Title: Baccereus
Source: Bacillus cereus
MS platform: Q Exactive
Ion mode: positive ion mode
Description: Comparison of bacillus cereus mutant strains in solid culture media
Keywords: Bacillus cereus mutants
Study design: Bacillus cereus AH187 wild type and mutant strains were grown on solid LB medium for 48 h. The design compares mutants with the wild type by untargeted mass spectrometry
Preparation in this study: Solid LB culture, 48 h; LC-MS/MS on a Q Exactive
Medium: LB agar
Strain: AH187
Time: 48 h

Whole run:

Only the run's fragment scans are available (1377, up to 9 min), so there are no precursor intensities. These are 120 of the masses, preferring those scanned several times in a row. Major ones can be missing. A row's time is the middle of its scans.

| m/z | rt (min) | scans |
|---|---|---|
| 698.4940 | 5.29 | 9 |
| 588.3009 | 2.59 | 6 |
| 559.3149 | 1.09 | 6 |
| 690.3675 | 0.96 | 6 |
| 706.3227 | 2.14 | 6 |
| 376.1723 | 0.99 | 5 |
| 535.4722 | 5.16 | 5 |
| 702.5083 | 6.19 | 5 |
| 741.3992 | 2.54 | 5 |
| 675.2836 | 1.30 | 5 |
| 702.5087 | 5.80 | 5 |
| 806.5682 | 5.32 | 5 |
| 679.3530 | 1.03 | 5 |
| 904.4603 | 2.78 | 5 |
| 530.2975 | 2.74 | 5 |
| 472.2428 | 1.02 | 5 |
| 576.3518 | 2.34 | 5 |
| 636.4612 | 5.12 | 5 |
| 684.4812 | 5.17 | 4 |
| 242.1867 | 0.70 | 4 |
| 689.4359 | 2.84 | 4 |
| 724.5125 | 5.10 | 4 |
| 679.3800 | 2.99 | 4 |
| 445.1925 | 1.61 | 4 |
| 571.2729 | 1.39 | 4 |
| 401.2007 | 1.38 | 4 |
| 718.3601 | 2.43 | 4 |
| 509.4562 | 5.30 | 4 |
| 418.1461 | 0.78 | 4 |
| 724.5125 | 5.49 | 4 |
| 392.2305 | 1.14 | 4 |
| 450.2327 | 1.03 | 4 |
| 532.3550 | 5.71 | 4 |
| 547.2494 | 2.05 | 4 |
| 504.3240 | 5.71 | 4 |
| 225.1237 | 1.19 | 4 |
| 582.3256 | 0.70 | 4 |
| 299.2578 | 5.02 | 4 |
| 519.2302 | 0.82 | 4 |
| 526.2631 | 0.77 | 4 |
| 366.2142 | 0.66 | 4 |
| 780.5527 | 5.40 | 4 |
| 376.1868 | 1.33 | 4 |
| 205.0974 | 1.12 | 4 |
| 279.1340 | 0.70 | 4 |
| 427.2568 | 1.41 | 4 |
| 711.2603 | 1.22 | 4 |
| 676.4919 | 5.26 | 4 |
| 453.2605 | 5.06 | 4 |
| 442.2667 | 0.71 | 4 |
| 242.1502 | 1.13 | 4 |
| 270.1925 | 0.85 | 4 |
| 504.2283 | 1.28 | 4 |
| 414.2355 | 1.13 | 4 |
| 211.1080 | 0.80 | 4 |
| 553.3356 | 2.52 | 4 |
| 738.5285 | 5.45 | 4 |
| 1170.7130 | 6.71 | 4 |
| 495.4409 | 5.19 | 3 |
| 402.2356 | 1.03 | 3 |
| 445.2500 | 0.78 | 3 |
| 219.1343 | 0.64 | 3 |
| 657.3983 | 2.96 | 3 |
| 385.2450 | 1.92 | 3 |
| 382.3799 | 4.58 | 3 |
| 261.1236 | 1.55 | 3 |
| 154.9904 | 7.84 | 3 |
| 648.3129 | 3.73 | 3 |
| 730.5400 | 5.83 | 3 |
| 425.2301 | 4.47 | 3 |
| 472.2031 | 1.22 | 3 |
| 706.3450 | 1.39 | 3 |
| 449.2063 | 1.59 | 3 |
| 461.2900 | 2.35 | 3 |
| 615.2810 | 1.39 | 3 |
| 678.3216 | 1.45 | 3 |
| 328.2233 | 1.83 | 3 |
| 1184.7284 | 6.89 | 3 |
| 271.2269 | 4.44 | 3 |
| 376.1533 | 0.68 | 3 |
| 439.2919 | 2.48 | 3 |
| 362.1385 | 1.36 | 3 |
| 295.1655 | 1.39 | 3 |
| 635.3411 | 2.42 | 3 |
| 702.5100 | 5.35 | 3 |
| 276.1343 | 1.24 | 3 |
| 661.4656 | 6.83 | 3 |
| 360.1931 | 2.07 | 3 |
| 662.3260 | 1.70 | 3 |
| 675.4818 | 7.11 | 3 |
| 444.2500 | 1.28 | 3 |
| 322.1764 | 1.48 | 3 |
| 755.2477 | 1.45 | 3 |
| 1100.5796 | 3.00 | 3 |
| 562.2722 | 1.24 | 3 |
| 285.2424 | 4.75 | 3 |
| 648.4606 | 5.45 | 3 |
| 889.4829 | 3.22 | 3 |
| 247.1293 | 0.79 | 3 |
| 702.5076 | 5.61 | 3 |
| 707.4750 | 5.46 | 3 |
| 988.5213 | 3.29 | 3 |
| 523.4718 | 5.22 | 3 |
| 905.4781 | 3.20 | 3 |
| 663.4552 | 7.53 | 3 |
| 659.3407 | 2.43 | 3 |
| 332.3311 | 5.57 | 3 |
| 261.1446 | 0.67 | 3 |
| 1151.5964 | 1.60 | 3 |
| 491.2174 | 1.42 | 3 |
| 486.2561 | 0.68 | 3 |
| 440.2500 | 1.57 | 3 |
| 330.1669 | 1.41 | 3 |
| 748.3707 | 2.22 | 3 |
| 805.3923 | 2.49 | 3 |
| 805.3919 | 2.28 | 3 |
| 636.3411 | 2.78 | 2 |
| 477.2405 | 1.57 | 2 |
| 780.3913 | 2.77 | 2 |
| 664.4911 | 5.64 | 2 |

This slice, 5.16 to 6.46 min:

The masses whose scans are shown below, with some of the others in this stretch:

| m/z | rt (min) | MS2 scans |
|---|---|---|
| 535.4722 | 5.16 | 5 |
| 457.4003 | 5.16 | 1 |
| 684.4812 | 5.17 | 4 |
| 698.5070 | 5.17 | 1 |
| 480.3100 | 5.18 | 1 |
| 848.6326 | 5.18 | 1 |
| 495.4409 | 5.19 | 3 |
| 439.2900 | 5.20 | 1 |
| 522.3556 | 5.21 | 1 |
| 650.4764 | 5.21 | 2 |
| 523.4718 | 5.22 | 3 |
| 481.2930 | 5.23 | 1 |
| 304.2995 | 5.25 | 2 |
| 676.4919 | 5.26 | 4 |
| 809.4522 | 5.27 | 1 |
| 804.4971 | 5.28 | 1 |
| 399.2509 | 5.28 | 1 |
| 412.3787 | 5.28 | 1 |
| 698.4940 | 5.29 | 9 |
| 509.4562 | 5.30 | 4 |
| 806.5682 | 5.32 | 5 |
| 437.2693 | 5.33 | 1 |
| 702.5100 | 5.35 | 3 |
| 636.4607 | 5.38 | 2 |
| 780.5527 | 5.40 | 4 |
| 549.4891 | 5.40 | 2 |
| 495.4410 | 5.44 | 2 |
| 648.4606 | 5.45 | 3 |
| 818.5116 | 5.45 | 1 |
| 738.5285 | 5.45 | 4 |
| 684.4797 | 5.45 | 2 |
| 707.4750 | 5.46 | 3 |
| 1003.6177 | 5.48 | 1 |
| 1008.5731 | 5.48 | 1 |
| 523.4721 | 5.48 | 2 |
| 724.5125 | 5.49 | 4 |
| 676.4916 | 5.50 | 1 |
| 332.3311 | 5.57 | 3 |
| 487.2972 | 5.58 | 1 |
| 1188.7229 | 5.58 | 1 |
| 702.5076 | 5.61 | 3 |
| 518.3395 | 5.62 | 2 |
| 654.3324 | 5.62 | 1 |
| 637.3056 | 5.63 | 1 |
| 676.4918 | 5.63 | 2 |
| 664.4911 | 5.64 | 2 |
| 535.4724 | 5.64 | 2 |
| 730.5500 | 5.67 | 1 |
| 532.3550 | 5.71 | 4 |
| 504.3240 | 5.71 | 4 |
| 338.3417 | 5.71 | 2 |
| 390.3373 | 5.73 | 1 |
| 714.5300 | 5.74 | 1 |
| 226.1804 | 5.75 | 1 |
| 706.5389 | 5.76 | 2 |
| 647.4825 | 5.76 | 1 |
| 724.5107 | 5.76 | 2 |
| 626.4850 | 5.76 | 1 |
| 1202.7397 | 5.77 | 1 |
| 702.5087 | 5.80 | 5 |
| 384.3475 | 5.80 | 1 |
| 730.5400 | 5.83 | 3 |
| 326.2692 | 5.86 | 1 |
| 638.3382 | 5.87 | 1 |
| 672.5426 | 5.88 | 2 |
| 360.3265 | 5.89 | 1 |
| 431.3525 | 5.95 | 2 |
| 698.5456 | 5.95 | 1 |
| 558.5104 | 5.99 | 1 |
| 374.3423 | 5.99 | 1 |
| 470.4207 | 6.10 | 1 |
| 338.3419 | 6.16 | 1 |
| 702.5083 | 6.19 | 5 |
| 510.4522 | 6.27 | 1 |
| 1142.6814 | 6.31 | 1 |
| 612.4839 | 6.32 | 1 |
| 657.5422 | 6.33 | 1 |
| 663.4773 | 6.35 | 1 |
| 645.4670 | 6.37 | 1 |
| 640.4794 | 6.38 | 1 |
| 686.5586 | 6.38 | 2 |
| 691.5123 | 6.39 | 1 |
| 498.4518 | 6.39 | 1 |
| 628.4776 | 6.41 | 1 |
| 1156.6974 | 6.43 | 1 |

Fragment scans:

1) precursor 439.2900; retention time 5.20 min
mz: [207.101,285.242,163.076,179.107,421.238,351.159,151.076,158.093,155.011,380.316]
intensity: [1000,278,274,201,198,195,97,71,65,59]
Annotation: Fragments with one fitting formula: 151.076 C9H11O2+. Formula candidates: C21H43O9+, score 0.42. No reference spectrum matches.

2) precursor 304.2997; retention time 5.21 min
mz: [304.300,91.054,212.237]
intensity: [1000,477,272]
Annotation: [M]+ of C21H38N: Benzododecinium, CCCCCCCCCCCC[N+](C)(C)Cc1ccccc1, or an isomer much like it. Class: Benzene and substituted derivatives.
Annotated peaks:
m/z 304.300 C21H38N+ precursor
m/z 212.237 C14H30N+
m/z 91.054 C7H7+

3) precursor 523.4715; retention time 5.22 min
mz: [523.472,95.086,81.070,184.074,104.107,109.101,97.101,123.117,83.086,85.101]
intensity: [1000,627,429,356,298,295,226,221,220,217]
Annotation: Fragments with one fitting formula: 123.117 C9H15+, 109.101 C8H13+, 104.107 C5H14NO+, 97.101 C7H13+, 95.086 C7H11+, 85.101 C6H13+, 83.086 C6H11+, 81.070 C6H9+. Possible markers: 104.107 (choline). Formula: undetermined. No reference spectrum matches.

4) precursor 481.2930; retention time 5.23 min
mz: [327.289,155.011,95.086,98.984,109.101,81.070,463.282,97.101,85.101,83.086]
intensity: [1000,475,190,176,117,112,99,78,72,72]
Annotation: Tentative composition C23H46O8P+. Class: Glycerophospholipids.
Annotated peaks:
m/z 463.282 C23H44O7P+
m/z 327.289 C20H39O3+
m/z 155.011 C3H8O5P+
m/z 109.101 C8H13+
m/z 98.984 H4O4P+
m/z 97.101 C7H13+
m/z 95.086 C7H11+
m/z 85.101 C6H13+
m/z 83.086 C6H11+
m/z 81.070 C6H9+

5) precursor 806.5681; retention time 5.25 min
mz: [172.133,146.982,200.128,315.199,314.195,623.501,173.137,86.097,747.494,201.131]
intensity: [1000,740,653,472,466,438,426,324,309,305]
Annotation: A weak lead: PC 36:3, C44H82NO8P, [M+Na]+.
Annotated peaks:
m/z 747.494 C41H73NaO8P+
m/z 315.199 C23H25N+•
m/z 200.128 C10H18NO3+
m/z 172.133 C9H18NO2+
m/z 146.982 C2H5NaO4P+
m/z 86.097 C5H12N+

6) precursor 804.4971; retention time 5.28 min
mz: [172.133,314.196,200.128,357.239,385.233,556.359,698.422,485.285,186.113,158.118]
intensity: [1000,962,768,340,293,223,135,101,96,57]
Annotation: Fragments with one fitting formula: 172.133 C9H18NO2+, 158.118 C8H16NO2+. Formula: undetermined. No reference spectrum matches.

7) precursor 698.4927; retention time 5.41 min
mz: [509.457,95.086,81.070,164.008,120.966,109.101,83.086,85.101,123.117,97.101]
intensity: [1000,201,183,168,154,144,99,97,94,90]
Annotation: Tentative composition C35H73NO10P+.
Annotated peaks:
m/z 509.457 C32H61O4+
m/z 123.117 C9H15+
m/z 109.101 C8H13+
m/z 97.101 C7H13+
m/z 95.086 C7H11+
m/z 85.101 C6H13+
m/z 83.086 C6H11+
m/z 81.070 C6H9+

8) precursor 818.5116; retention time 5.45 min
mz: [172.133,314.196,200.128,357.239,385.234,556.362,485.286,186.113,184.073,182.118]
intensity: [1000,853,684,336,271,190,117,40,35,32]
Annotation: Tentative composition C39H72N5O13+.
Annotated peaks:
m/z 556.362 C30H52O9+•
m/z 485.286 C24H41N2O8+
m/z 385.234 C19H33N2O6+
m/z 357.239 C18H33N2O5+
m/z 314.196 C16H28NO5+
m/z 200.128 C10H18NO3+
m/z 186.113 C9H16NO3+
m/z 172.133 C9H18NO2+

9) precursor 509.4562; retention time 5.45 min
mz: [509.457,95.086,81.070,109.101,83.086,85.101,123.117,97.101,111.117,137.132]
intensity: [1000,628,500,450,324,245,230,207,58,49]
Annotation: Tentative composition C32H61O4+.
Annotated peaks:
m/z 509.457 C32H61O4+ precursor
m/z 137.132 C10H17+
m/z 123.117 C9H15+
m/z 111.117 C8H15+
m/z 109.101 C8H13+
m/z 97.101 C7H13+
m/z 95.086 C7H11+
m/z 85.101 C6H13+
m/z 83.086 C6H11+
m/z 81.070 C6H9+

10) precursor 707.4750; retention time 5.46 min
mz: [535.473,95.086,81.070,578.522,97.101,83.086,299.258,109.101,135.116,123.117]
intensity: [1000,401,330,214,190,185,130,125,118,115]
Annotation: Fragments with one fitting formula: 135.116 C10H15+, 123.117 C9H15+, 109.101 C8H13+, 97.101 C7H13+, 95.086 C7H11+, 83.086 C6H11+, 81.070 C6H9+. Formula candidates: C40H67O10+, score 0.40. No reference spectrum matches.

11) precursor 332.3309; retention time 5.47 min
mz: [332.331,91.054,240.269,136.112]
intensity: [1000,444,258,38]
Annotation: Tentatively Benzyl-dimethyl-tetradecylammonium, CCCCCCCCCCCCCC[N+](C)(C)Cc1ccccc1 or a related isomer (C23H42N, [M]+). Class: Benzene and substituted derivatives.
Annotated peaks:
m/z 332.331 C23H42N+ precursor
m/z 240.269 C16H34N+
m/z 136.112 C9H14N+
m/z 91.054 C7H7+

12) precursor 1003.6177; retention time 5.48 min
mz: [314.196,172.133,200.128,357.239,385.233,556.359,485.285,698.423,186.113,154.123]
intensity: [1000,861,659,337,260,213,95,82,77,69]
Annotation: C48H87N6O16+; most likely C48H83N5O16 as [M+NH4]+. No structure assigned.
Annotated peaks:
m/z 698.423 C35H60N3O11+
m/z 556.359 C28H50N3O8+
m/z 314.196 C16H28NO5+
m/z 200.128 C10H18NO3+
m/z 186.113 C9H16NO3+
m/z 172.133 C9H18NO2+
m/z 154.123 C9H16NO+
Chance of each structure for C48H83N5O16 [M+NH4]+:
CC(C)CC(OC(=O)C(NC(=O)C(O)C(C)C)C(C)C)C(=O)NC(C)C(=O)OC(C(=O)NC(C(=O)OC(CC(C)C)C(=O)NC(C)C(=O)OC(C(=O)NC(C(=O)O)C(C)C)C(C)C)C(C)C)C(C)C (in silico) 0.15
none of these 0.85

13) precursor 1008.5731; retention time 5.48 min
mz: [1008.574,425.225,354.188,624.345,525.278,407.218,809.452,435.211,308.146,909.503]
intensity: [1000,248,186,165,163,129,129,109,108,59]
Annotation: Comes out with scan 12, and the two masses fit one molecule, C48H83N5O16, as [M+NH4]+ there and [M+Na]+ here. The ion is then C48H83N5NaO16+.
Annotated peaks:
m/z 1008.574 C48H83N5NaO16+ precursor
m/z 407.218 C21H31N2O6+

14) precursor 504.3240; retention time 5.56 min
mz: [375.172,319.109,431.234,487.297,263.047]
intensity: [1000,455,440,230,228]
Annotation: Tentatively CC(C)(C)c1cc2c(c(C(C)(C)C)c1)OP(=O)(O)Oc1c(cc(C(C)(C)C)cc1C(C)(C)C)C2 (C29H43O4P, [M+NH4]+).
Annotated peaks:
m/z 487.297 C29H44O4P+
m/z 431.234 C25H36O4P+
m/z 375.172 C21H28O4P+
m/z 319.109 C17H20O4P+
m/z 263.047 C13H12O4P+
Chance of each structure for C29H43O4P [M+NH4]+:
CC(C)(C)c1cc2c(c(C(C)(C)C)c1)OP(=O)(O)Oc1c(cc(C(C)(C)C)cc1C(C)(C)C)C2 0.63
none of these 0.37

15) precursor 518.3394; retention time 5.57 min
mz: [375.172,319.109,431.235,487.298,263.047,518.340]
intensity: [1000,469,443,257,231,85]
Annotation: Neutral losses: CH5N to 487.298. Formula candidates: C30H49NO4P+, score 0.37. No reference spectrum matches.

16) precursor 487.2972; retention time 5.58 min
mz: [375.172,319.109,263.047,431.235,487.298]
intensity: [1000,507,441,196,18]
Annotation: Tentatively CC(C)(C)c1cc2c(c(C(C)(C)C)c1)OP(=O)(O)Oc1c(cc(C(C)(C)C)cc1C(C)(C)C)C2 (C29H43O4P, [M+H]+). Class: Organic phosphoric acids and derivatives.
Annotated peaks:
m/z 487.298 C29H44O4P+ precursor
m/z 431.235 C25H36O4P+
m/z 375.172 C21H28O4P+
m/z 319.109 C17H20O4P+
m/z 263.047 C13H12O4P+
Chance of each structure for C29H43O4P [M+H]+:
CC(C)(C)c1cc2c(c(C(C)(C)C)c1)OP(=O)(O)Oc1c(cc(C(C)(C)C)cc1C(C)(C)C)C2 0.54
CC(C)(C)c1ccc2c(C(C)(C)C)c1Cc1c(C(C)(C)C)ccc(c1C(C)(C)C)OP(=O)(O)O2 0.04
COP1(=O)Oc2c(cc(C(C)(C)C)cc2C(C)(C)C)-c2cc(C(C)(C)C)cc(C(C)(C)C)c2O1 0.04
CC(C)(C)c1cc2c(c(C(C)(C)C)c1)Cc1c(cc(C(C)(C)C)cc1C(C)(C)C)OP(=O)(O)O2 0.04
none of these 0.34

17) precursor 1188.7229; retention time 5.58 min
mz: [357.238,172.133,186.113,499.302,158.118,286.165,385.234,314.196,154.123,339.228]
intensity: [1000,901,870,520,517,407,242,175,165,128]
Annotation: C57H102N7O19+; most likely C57H98N6O19 as [M+NH4]+. No structure assigned. Class: Peptidomimetics.
Annotated peaks:
m/z 339.228 C18H31N2O4+
m/z 286.165 C14H24NO5+
m/z 186.113 C9H16NO3+
m/z 172.133 C9H18NO2+
m/z 158.118 C8H16NO2+
m/z 154.123 C9H16NO+
Chance of each structure for C57H98N6O19 [M+NH4]+:
CC(C)CC(O)C(=O)NC(C)C(=O)OC(C(=O)NC(C(=O)OC(CC(C)C)C(=O)NC(C)C(=O)OC(C(=O)NC(C(=O)OC(CC(C)C)C(=O)NC(C)C(=O)OC(C(=O)NC(C(=O)O)C(C)C)C(C)C)C(C)C)C(C)C)C(C)C)C(C)C 0.14
CC(C)CC(OC(=O)C(NC(=O)C(O)C(C)C)C(C)C)C(=O)NC(C)C(=O)OC(C(=O)NC(C(=O)OC(CC(C)C)C(=O)NC(C)C(=O)OC(C(=O)NC(C(=O)OC(CC(C)C)C(=O)NC(C)C(=O)O)C(C)C)C(C)C)C(C)C)C(C)C 0.11
CC(C)CC(OC(=O)C(N)C(C)C)C(=O)NC(C)C(=O)OC(C(=O)NC(C(=O)OC(CC(C)C)C(=O)NC(C)C(=O)OC(C(=O)NC(C(=O)OC(CC(C)C)C(=O)NC(C)C(=O)OC(C(=O)O)C(C)C)C(C)C)C(C)C)C(C)C)C(C)C 0.04
none of these 0.71

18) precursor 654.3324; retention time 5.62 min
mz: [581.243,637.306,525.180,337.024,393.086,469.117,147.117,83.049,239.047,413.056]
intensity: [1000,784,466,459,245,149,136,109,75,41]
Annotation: Tentatively CC(C)(C)c1ccc(OP2(=O)OCC3(CO2)COP(=O)(Oc2ccc(C(C)(C)C)cc2C(C)(C)C)OC3)c(C(C)(C)C)c1 (C33H50O8P2, [M+NH4]+). Class: Organic phosphoric acids and derivatives.
Annotated peaks:
m/z 637.306 C33H51O8P2+
m/z 581.243 C29H43O8P2+
m/z 525.180 C25H35O8P2+
m/z 469.117 C21H27O8P2+
m/z 413.056 C17H19O8P2+
m/z 393.086 C15H23O8P2+
m/z 337.024 C11H15O8P2+
m/z 239.047 C11H12O4P+
m/z 147.117 C11H15+
m/z 83.049 C5H7O+
Chance of each structure for C33H50O8P2 [M+NH4]+:
CC(C)(C)c1ccc(OP2(=O)OCC3(CO2)COP(=O)(Oc2ccc(C(C)(C)C)cc2C(C)(C)C)OC3)c(C(C)(C)C)c1 0.66
none of these 0.34

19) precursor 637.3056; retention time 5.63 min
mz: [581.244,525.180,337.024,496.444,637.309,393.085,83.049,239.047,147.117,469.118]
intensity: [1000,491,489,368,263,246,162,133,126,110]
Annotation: Elutes with scan 18, and together they fit one molecule, C33H50O8P2, as [M+NH4]+ there and [M+H]+ here. Tentatively CC(C)(C)c1ccc(OP2(=O)OCC3(CO2)COP(=O)(Oc2ccc(C(C)(C)C)cc2C(C)(C)C)OC3)c(C(C)(C)C)c1 (C33H50O8P2, [M+H]+).
Annotated peaks:
m/z 637.309 C33H51O8P2+ precursor
m/z 581.244 C29H43O8P2+
m/z 525.180 C25H35O8P2+
m/z 469.118 C21H27O8P2+
m/z 393.085 C15H23O8P2+
m/z 337.024 C11H15O8P2+
m/z 239.047 C11H12O4P+
m/z 147.117 C11H15+
m/z 83.049 C5H7O+
Chance of each structure for C33H50O8P2 [M+H]+:
CC(C)(C)c1ccc(OP2(=O)OCC3(CO2)COP(=O)(Oc2ccc(C(C)(C)C)cc2C(C)(C)C)OC3)c(C(C)(C)C)c1 0.62
none of these 0.38

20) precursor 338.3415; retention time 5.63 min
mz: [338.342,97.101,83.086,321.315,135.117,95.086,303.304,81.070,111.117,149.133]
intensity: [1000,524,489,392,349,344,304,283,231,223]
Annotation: C22H44NO+; most likely C22H43NO as [M+H]+. No structure assigned. Class: Fatty Acyls.
Annotated peaks:
m/z 338.342 C22H44NO+ precursor
m/z 321.315 C22H41O+
m/z 303.304 C22H39+
m/z 149.133 C11H17+
m/z 135.117 C10H15+
m/z 111.117 C8H15+
m/z 97.101 C7H13+
m/z 95.086 C7H11+
m/z 83.086 C6H11+
m/z 81.070 C6H9+

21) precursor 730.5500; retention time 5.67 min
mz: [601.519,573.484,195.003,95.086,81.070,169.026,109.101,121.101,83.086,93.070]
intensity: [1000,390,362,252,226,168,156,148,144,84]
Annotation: Fragments with one fitting formula: 121.101 C9H13+, 109.101 C8H13+, 95.086 C7H11+, 93.070 C7H9+, 83.086 C6H11+, 81.070 C6H9+. Formula: undetermined. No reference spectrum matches.

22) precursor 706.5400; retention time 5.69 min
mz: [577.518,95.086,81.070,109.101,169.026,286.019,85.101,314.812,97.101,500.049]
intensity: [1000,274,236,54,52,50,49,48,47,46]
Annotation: C38H77NO8P+; most likely C38H73O8P as [M+NH4]+. No structure assigned.
Annotated peaks:
m/z 577.518 C37H69O4+
m/z 169.026 C4H10O5P+
m/z 109.101 C8H13+
m/z 97.101 C7H13+
m/z 95.086 C7H11+
m/z 85.101 C6H13+
m/z 81.070 C6H9+

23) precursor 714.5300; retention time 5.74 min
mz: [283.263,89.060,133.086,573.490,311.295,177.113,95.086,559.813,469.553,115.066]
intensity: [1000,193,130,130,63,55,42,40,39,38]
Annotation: Fragments with one fitting formula: 89.060 C4H9O2+. Possible markers: 89.060 (polyethylene glycol unit). Formula candidates: C36H77NO10P+, score 0.22. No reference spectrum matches.

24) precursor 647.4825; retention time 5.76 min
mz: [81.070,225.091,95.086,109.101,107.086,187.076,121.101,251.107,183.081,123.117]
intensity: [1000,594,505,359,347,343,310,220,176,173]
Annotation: Tentative composition C46H63O2+.
Annotated peaks:
m/z 251.107 C17H15O2+
m/z 225.091 C15H13O2+
m/z 187.076 C12H11O2+
m/z 183.081 C13H11O+
m/z 123.117 C9H15+
m/z 121.101 C9H13+
m/z 109.101 C8H13+
m/z 107.086 C8H11+
m/z 95.086 C7H11+
m/z 81.070 C6H9+

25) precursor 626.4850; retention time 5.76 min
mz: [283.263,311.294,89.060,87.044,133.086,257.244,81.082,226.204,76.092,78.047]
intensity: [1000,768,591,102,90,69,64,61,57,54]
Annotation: Fragments with one fitting formula: 133.086 C6H13O3+, 89.060 C4H9O2+, 87.044 C4H7O2+. Possible markers: 89.060 (polyethylene glycol unit). Formula: undetermined. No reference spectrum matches.

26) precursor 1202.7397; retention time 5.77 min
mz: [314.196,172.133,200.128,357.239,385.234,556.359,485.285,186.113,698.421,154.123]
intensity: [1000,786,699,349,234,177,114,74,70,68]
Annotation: Tentative composition C58H104N7O19+.
Annotated peaks:
m/z 314.196 C16H28NO5+
m/z 200.128 C10H18NO3+
m/z 186.113 C9H16NO3+
m/z 172.133 C9H18NO2+
m/z 154.123 C9H16NO+
Chance of each structure for C58H100N6O19 [M+NH4]+:
COC(=O)C(C)NC(=O)C(CC(C)C)OC(=O)C(NC(=O)C(OC(=O)C(C)NC(=O)C(CC(C)C)OC(=O)C(NC(=O)C(OC(=O)C(C)NC(=O)C(CC(C)C)OC(=O)C(NC(=O)C(O)C(C)C)C(C)C)C(C)C)C(C)C)C(C)C)C(C)C (in silico) 0.14
none of these 0.86

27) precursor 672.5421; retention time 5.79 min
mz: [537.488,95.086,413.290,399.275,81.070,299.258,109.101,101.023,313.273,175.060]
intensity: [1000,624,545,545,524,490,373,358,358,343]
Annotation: Tentative composition C38H74NO8+.
Annotated peaks:
m/z 537.488 C34H65O4+
m/z 413.290 C23H41O6+
m/z 399.275 C22H39O6+
m/z 313.273 C19H37O3+
m/z 299.258 C18H35O3+
m/z 175.060 C7H11O5+
m/z 109.101 C8H13+
m/z 101.023 C4H5O3+
m/z 95.086 C7H11+
m/z 81.070 C6H9+

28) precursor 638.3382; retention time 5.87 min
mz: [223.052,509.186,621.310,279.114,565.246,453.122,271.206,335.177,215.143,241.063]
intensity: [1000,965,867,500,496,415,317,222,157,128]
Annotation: Tentatively CC(C)(C)c1ccc(OP2OCC3(CO2)COP(=O)(Oc2ccc(C(C)(C)C)cc2C(C)(C)C)OC3)c(C(C)(C)C)c1 (C33H50O7P2, [M+NH4]+).
Annotated peaks:
m/z 621.310 C33H51O7P2+
m/z 565.246 C29H43O7P2+
m/z 509.186 C25H35O7P2+
m/z 453.122 C21H27O7P2+
m/z 335.177 C19H28O3P+
m/z 279.114 C15H20O3P+
m/z 271.206 C19H27O+
m/z 241.063 C11H14O4P+
m/z 223.052 C11H12O3P+
m/z 215.143 C15H19O+
Chance of each structure for C33H50O7P2 [M+NH4]+:
CC(C)(C)c1ccc(OP2OCC3(CO2)COP(=O)(Oc2ccc(C(C)(C)C)cc2C(C)(C)C)OC3)c(C(C)(C)C)c1 0.53
none of these 0.47

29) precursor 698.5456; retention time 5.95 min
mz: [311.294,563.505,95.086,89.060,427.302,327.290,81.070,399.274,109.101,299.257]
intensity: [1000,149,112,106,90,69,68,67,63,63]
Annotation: Tentatively CCCCCCCCCCCCCCCCCC(=O)OCCOCCOCCOCCOCCOCCOCCOCCOCCO or a related isomer (C36H72O11, [M+NH4]+).
Annotated peaks:
m/z 327.290 C20H39O3+
m/z 311.294 C20H39O2+
m/z 109.101 C8H13+
m/z 95.086 C7H11+
m/z 89.060 C4H9O2+
m/z 81.070 C6H9+

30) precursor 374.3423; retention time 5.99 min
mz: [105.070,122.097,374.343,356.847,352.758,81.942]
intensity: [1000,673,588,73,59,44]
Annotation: Tentatively CCCCCCCCCCCCCCCCC(=O)NCCc1ccccc1 or a related isomer (C25H43NO, [M+H]+). This structure is predicted, not taken from a compound database. Class: Fatty Acyls.
Annotated peaks:
m/z 374.343 C25H44NO+ precursor
m/z 122.097 C8H12N+
m/z 105.070 C8H9+

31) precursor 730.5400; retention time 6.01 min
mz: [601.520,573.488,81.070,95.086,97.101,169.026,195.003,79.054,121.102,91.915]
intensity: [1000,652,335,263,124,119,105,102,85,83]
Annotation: Tentative composition C40H77NO8P+.
Annotated peaks:
m/z 601.520 C39H69O4+
m/z 573.488 C37H65O4+
m/z 169.026 C4H10O5P+
m/z 121.102 C9H13+
m/z 97.101 C7H13+
m/z 95.086 C7H11+
m/z 81.070 C6H9+
m/z 79.054 C6H7+

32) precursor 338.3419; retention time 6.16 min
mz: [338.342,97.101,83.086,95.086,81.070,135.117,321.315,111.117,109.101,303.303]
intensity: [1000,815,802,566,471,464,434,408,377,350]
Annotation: C22H44NO+; most likely C22H43NO as [M+H]+. No structure assigned. Class: Fatty Acyls.
Annotated peaks:
m/z 338.342 C22H44NO+ precursor
m/z 321.315 C22H41O+
m/z 135.117 C10H15+
m/z 111.117 C8H15+
m/z 109.101 C8H13+
m/z 97.101 C7H13+
m/z 95.086 C7H11+
m/z 83.086 C6H11+
m/z 81.070 C6H9+

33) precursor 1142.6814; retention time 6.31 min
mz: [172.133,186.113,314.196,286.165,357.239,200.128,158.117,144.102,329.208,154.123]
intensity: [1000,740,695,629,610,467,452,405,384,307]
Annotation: Tentatively CC(C)CC1OC(=O)C(C)NC(=O)C(C(C)C)OC(=O)C(C)NC(=O)C(CC(C)C)OC(=O)C(C(C)C)NC(=O)C(C(C)C)OC(=O)C(C)NC(=O)C(CC(C)C)OC(=O)C(C(C)C)NC(=O)C(C(C)C)OC(=O)C(C)NC1=O or a related isomer (C55H92N6O18, [M+NH4]+). Class: Peptidomimetics.
Annotated peaks:
m/z 314.196 C16H28NO5+
m/z 286.165 C14H24NO5+
m/z 200.128 C10H18NO3+
m/z 186.113 C9H16NO3+
m/z 172.133 C9H18NO2+
m/z 158.117 C8H16NO2+
m/z 154.123 C9H16NO+
m/z 144.102 C7H14NO2+
Chance of each structure for C55H92N6O18 [M+NH4]+:
CC(C)CC1OC(=O)C(C)NC(=O)C(C(C)C)OC(=O)C(C)NC(=O)C(CC(C)C)OC(=O)C(C(C)C)NC(=O)C(C(C)C)OC(=O)C(C)NC(=O)C(CC(C)C)OC(=O)C(C(C)C)NC(=O)C(C(C)C)OC(=O)C(C)NC1=O 0.08
CC(C)CC1OC(=O)C(C(C)C)NC(=O)C(C)OC(=O)C(C)NC(=O)C(CC(C)C)OC(=O)C(C(C)C)NC(=O)C(C(C)C)OC(=O)C(C)NC(=O)C(CC(C)C)OC(=O)C(C(C)C)NC(=O)C(C(C)C)OC(=O)C(C)NC1=O 0.06
none of these 0.86

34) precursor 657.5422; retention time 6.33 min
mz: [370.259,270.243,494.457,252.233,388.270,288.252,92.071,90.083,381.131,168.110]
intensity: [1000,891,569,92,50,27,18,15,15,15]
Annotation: Tentative composition C37H73N2O7+.
Annotated peaks:
m/z 494.457 C31H60NO3+
m/z 388.270 C20H38NO6+
m/z 370.259 C20H36NO5+
m/z 270.243 C16H32NO2+
m/z 252.233 C16H30NO+

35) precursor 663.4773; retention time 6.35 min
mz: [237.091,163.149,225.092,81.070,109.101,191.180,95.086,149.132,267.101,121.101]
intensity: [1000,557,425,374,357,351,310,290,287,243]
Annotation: Formula candidates: C46H63O3+, score 0.55. The first would be C46H62O3 as [M+H]+. Assuming C46H63O3+: fragments: 267.101 C17H15O3+, 237.091 C16H13O2+, 225.092 C15H13O2+, 191.180 C14H23+, 163.149 C12H19+, 149.132 C11H17+, 121.101 C9H13+, 109.101 C8H13+, 95.086 C7H11+, 81.070 C6H9+. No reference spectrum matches.

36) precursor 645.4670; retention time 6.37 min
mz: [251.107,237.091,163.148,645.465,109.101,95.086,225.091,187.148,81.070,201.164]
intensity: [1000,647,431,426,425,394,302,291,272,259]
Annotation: Formula candidates: C46H61O2+, score 0.57. The first would be C46H60O2 as [M+H]+. Assuming C46H61O2+: assigned product ions: 251.107 C17H15O2+, 237.091 C16H13O2+, 225.091 C15H13O2+, 201.164 C15H21+, 187.148 C14H19+, 163.148 C12H19+, 109.101 C8H13+, 95.086 C7H11+, 81.070 C6H9+. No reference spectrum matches.

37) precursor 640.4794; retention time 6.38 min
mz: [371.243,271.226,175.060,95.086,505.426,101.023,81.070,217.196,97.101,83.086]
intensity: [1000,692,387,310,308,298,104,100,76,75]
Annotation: Tentative composition C36H66NO8+.
Annotated peaks:
m/z 505.426 C32H57O4+
m/z 371.243 C20H35O6+
m/z 271.226 C16H31O3+
m/z 217.196 C16H25+
m/z 175.060 C7H11O5+
m/z 101.023 C4H5O3+
m/z 97.101 C7H13+
m/z 95.086 C7H11+
m/z 83.086 C6H11+
m/z 81.070 C6H9+

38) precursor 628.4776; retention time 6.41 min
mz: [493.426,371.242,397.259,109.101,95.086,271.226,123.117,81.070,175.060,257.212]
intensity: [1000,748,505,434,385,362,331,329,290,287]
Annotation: C35H66NO8+; most likely C35H62O8 as [M+NH4]+. No structure assigned. Class: Glycerolipids.
Annotated peaks:
m/z 493.426 C31H57O4+
m/z 397.259 C22H37O6+
m/z 371.242 C20H35O6+
m/z 271.226 C16H31O3+
m/z 257.212 C15H29O3+
m/z 175.060 C7H11O5+
m/z 123.117 C9H15+
m/z 109.101 C8H13+
m/z 95.086 C7H11+
m/z 81.070 C6H9+

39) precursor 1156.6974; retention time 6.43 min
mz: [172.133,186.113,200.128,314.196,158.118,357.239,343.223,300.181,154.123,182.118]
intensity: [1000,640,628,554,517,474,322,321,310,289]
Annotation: Tentatively CC(C)CC1OC(=O)C(C(C)C)NC(=O)C(C(C)C)OC(=O)C(C)NC(=O)C(C(C)C)OC(=O)C(C(C)C)NC(=O)C(C(C)C)OC(=O)C(C)NC(=O)C(CC(C)C)OC(=O)C(C(C)C)NC(=O)C(C(C)C)OC(=O)C(C)NC1=O or a related isomer (C56H94N6O18, [M+NH4]+). Class: Peptidomimetics.
Annotated peaks:
m/z 314.196 C16H28NO5+
m/z 200.128 C10H18NO3+
m/z 186.113 C9H16NO3+
m/z 182.118 C10H16NO2+
m/z 172.133 C9H18NO2+
m/z 158.118 C8H16NO2+
m/z 154.123 C9H16NO+

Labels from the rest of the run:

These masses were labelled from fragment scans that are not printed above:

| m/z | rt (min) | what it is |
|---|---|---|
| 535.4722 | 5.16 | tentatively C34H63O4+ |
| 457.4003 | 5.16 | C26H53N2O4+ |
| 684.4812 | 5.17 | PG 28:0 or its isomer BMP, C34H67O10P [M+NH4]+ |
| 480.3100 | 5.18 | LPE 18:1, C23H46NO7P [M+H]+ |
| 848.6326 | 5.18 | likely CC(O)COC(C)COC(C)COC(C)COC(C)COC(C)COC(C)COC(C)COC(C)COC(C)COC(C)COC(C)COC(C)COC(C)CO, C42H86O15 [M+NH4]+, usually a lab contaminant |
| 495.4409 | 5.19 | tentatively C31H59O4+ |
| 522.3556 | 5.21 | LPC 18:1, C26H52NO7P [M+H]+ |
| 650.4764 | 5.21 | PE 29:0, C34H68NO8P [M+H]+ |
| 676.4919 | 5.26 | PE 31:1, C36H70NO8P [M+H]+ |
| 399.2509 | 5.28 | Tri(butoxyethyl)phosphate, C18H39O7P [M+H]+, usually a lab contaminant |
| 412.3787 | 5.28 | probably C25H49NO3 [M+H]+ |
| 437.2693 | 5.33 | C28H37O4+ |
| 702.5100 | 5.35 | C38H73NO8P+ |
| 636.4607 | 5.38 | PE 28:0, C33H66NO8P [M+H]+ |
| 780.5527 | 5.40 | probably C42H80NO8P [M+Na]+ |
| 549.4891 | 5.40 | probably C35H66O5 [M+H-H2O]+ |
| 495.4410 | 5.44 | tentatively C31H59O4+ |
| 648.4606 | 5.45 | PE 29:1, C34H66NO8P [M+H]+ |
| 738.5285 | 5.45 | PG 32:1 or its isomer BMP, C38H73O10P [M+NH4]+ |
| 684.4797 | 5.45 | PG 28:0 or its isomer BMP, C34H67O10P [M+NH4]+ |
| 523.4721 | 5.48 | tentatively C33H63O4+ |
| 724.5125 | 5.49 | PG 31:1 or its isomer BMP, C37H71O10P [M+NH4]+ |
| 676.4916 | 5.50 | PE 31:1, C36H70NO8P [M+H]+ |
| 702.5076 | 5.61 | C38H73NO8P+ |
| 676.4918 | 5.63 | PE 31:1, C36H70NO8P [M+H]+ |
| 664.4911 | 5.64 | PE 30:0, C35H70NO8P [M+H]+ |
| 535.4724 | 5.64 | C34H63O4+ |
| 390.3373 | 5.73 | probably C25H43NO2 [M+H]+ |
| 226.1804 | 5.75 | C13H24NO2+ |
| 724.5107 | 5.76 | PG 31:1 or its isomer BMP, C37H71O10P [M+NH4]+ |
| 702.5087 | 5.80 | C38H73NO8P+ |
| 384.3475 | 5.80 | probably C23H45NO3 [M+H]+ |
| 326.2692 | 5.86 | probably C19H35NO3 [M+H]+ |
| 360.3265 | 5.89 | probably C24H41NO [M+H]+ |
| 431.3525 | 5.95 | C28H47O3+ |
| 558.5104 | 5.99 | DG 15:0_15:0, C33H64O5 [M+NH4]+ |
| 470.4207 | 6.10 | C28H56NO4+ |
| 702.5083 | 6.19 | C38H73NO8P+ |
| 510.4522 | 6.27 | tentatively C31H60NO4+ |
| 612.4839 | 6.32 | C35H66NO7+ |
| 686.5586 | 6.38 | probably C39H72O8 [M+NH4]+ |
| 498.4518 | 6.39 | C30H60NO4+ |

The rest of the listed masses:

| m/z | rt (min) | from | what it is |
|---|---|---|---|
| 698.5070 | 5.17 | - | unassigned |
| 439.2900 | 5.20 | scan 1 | unassigned |
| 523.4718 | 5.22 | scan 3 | unassigned |
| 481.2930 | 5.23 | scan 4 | tentatively C23H46O8P+ |
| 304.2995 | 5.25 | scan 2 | Benzododecinium or an isomer, C21H38N [M]+, usually a lab contaminant |
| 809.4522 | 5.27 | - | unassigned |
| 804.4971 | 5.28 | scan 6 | unassigned |
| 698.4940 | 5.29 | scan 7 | tentatively C35H73NO10P+ |
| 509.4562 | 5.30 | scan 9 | tentatively C32H61O4+ |
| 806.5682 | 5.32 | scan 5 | tentatively PC 36:3, C44H82NO8P [M+Na]+ |
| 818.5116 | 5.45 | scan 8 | tentatively C39H72N5O13+ |
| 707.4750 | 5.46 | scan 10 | unassigned |
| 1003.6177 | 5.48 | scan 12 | probably C48H83N5O16 [M+NH4]+ |
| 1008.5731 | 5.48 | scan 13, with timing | probably [M+Na]+ of the molecule that gives 1003.6177 (C48H83N5O16) |
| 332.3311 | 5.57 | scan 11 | tentatively Benzyl-dimethyl-tetradecylammonium or an isomer, C23H42N [M]+, usually a lab contaminant |
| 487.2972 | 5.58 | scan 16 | tentatively CC(C)(C)c1cc2c(c(C(C)(C)C)c1)OP(=O)(O)Oc1c(cc(C(C)(C)C)cc1C(C)(C)C)C2, C29H43O4P [M+H]+, usually a lab contaminant |
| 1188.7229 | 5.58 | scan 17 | probably C57H98N6O19 [M+NH4]+ |
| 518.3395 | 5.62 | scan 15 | unassigned |
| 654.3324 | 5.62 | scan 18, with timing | probably [M+NH4]+ of the molecule that gives 637.3056 (C33H50O8P2), usually a lab contaminant |
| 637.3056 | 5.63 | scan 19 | tentatively CC(C)(C)c1ccc(OP2(=O)OCC3(CO2)COP(=O)(Oc2ccc(C(C)(C)C)cc2C(C)(C)C)OC3)c(C(C)(C)C)c1, C33H50O8P2 [M+H]+, usually a lab contaminant |
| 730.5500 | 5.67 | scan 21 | unassigned |
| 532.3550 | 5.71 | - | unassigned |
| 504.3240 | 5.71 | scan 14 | tentatively CC(C)(C)c1cc2c(c(C(C)(C)C)c1)OP(=O)(O)Oc1c(cc(C(C)(C)C)cc1C(C)(C)C)C2, C29H43O4P [M+NH4]+, usually a lab contaminant |
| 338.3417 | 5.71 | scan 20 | probably C22H43NO [M+H]+ |
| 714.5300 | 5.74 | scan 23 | unassigned |
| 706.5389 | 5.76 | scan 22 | probably C38H73O8P [M+NH4]+ |
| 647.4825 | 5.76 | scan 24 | tentatively C46H63O2+ |
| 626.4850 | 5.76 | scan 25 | unassigned |
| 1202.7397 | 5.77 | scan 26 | tentatively C58H104N7O19+ |
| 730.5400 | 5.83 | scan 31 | tentatively C40H77NO8P+ |
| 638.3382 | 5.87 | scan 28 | tentatively CC(C)(C)c1ccc(OP2OCC3(CO2)COP(=O)(Oc2ccc(C(C)(C)C)cc2C(C)(C)C)OC3)c(C(C)(C)C)c1, C33H50O7P2 [M+NH4]+, usually a lab contaminant |
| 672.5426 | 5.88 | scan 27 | tentatively C38H74NO8+ |
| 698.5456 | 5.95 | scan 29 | tentatively CCCCCCCCCCCCCCCCCC(=O)OCCOCCOCCOCCOCCOCCOCCOCCOCCO or an isomer, C36H72O11 [M+NH4]+, usually a lab contaminant |
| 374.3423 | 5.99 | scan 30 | tentatively CCCCCCCCCCCCCCCCC(=O)NCCc1ccccc1 or an isomer, C25H43NO [M+H]+ |
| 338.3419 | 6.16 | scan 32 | probably C22H43NO [M+H]+ |
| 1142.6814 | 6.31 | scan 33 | tentatively CC(C)CC1OC(=O)C(C)NC(=O)C(C(C)C)OC(=O)C(C)NC(=O)C(CC(C)C)OC(=O)C(C(C)C)NC(=O)C(C(C)C)OC(=O)C(C)NC(=O)C(CC(C)C)OC(=O)C(C(C)C)NC(=O)C(C(C)C)OC(=O)C(C)NC1=O or an isomer, C55H92N6O18 [M+NH4]+ |
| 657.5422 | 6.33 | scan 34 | tentatively C37H73N2O7+ |
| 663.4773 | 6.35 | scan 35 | unassigned |
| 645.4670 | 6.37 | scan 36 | unassigned |
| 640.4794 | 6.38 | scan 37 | tentatively C36H66NO8+ |
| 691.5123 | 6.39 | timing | probably [M+Na]+ of the molecule that gives 686.5586 (C39H72O8) |
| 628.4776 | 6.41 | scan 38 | probably C35H62O8 [M+NH4]+ |
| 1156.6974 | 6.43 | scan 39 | tentatively CC(C)CC1OC(=O)C(C(C)C)NC(=O)C(C(C)C)OC(=O)C(C)NC(=O)C(C(C)C)OC(=O)C(C(C)C)NC(=O)C(C(C)C)OC(=O)C(C)NC(=O)C(CC(C)C)OC(=O)C(C(C)C)NC(=O)C(C(C)C)OC(=O)C(C)NC1=O or an isomer, C56H94N6O18 [M+NH4]+ |

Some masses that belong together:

- At 5.48 min, 2 masses probably come from one molecule, C48H83N5O16: 1003.6177 [M+NH4]+ and 1008.5731 [M+Na]+.
- At 5.63 min, 2 masses probably come from one molecule, tentatively CC(C)(C)c1ccc(OP2(=O)OCC3(CO2)COP(=O)(Oc2ccc(C(C)(C)C)cc2C(C)(C)C)OC3)c(C(C)(C)C)c1 (C33H50O8P2), usually a lab contaminant: 637.3056 [M+H]+ and 654.3324 [M+NH4]+.
- At 6.38 min, 2 masses probably come from one molecule, C39H72O8: 686.5586 [M+NH4]+ and 691.5123 [M+Na]+.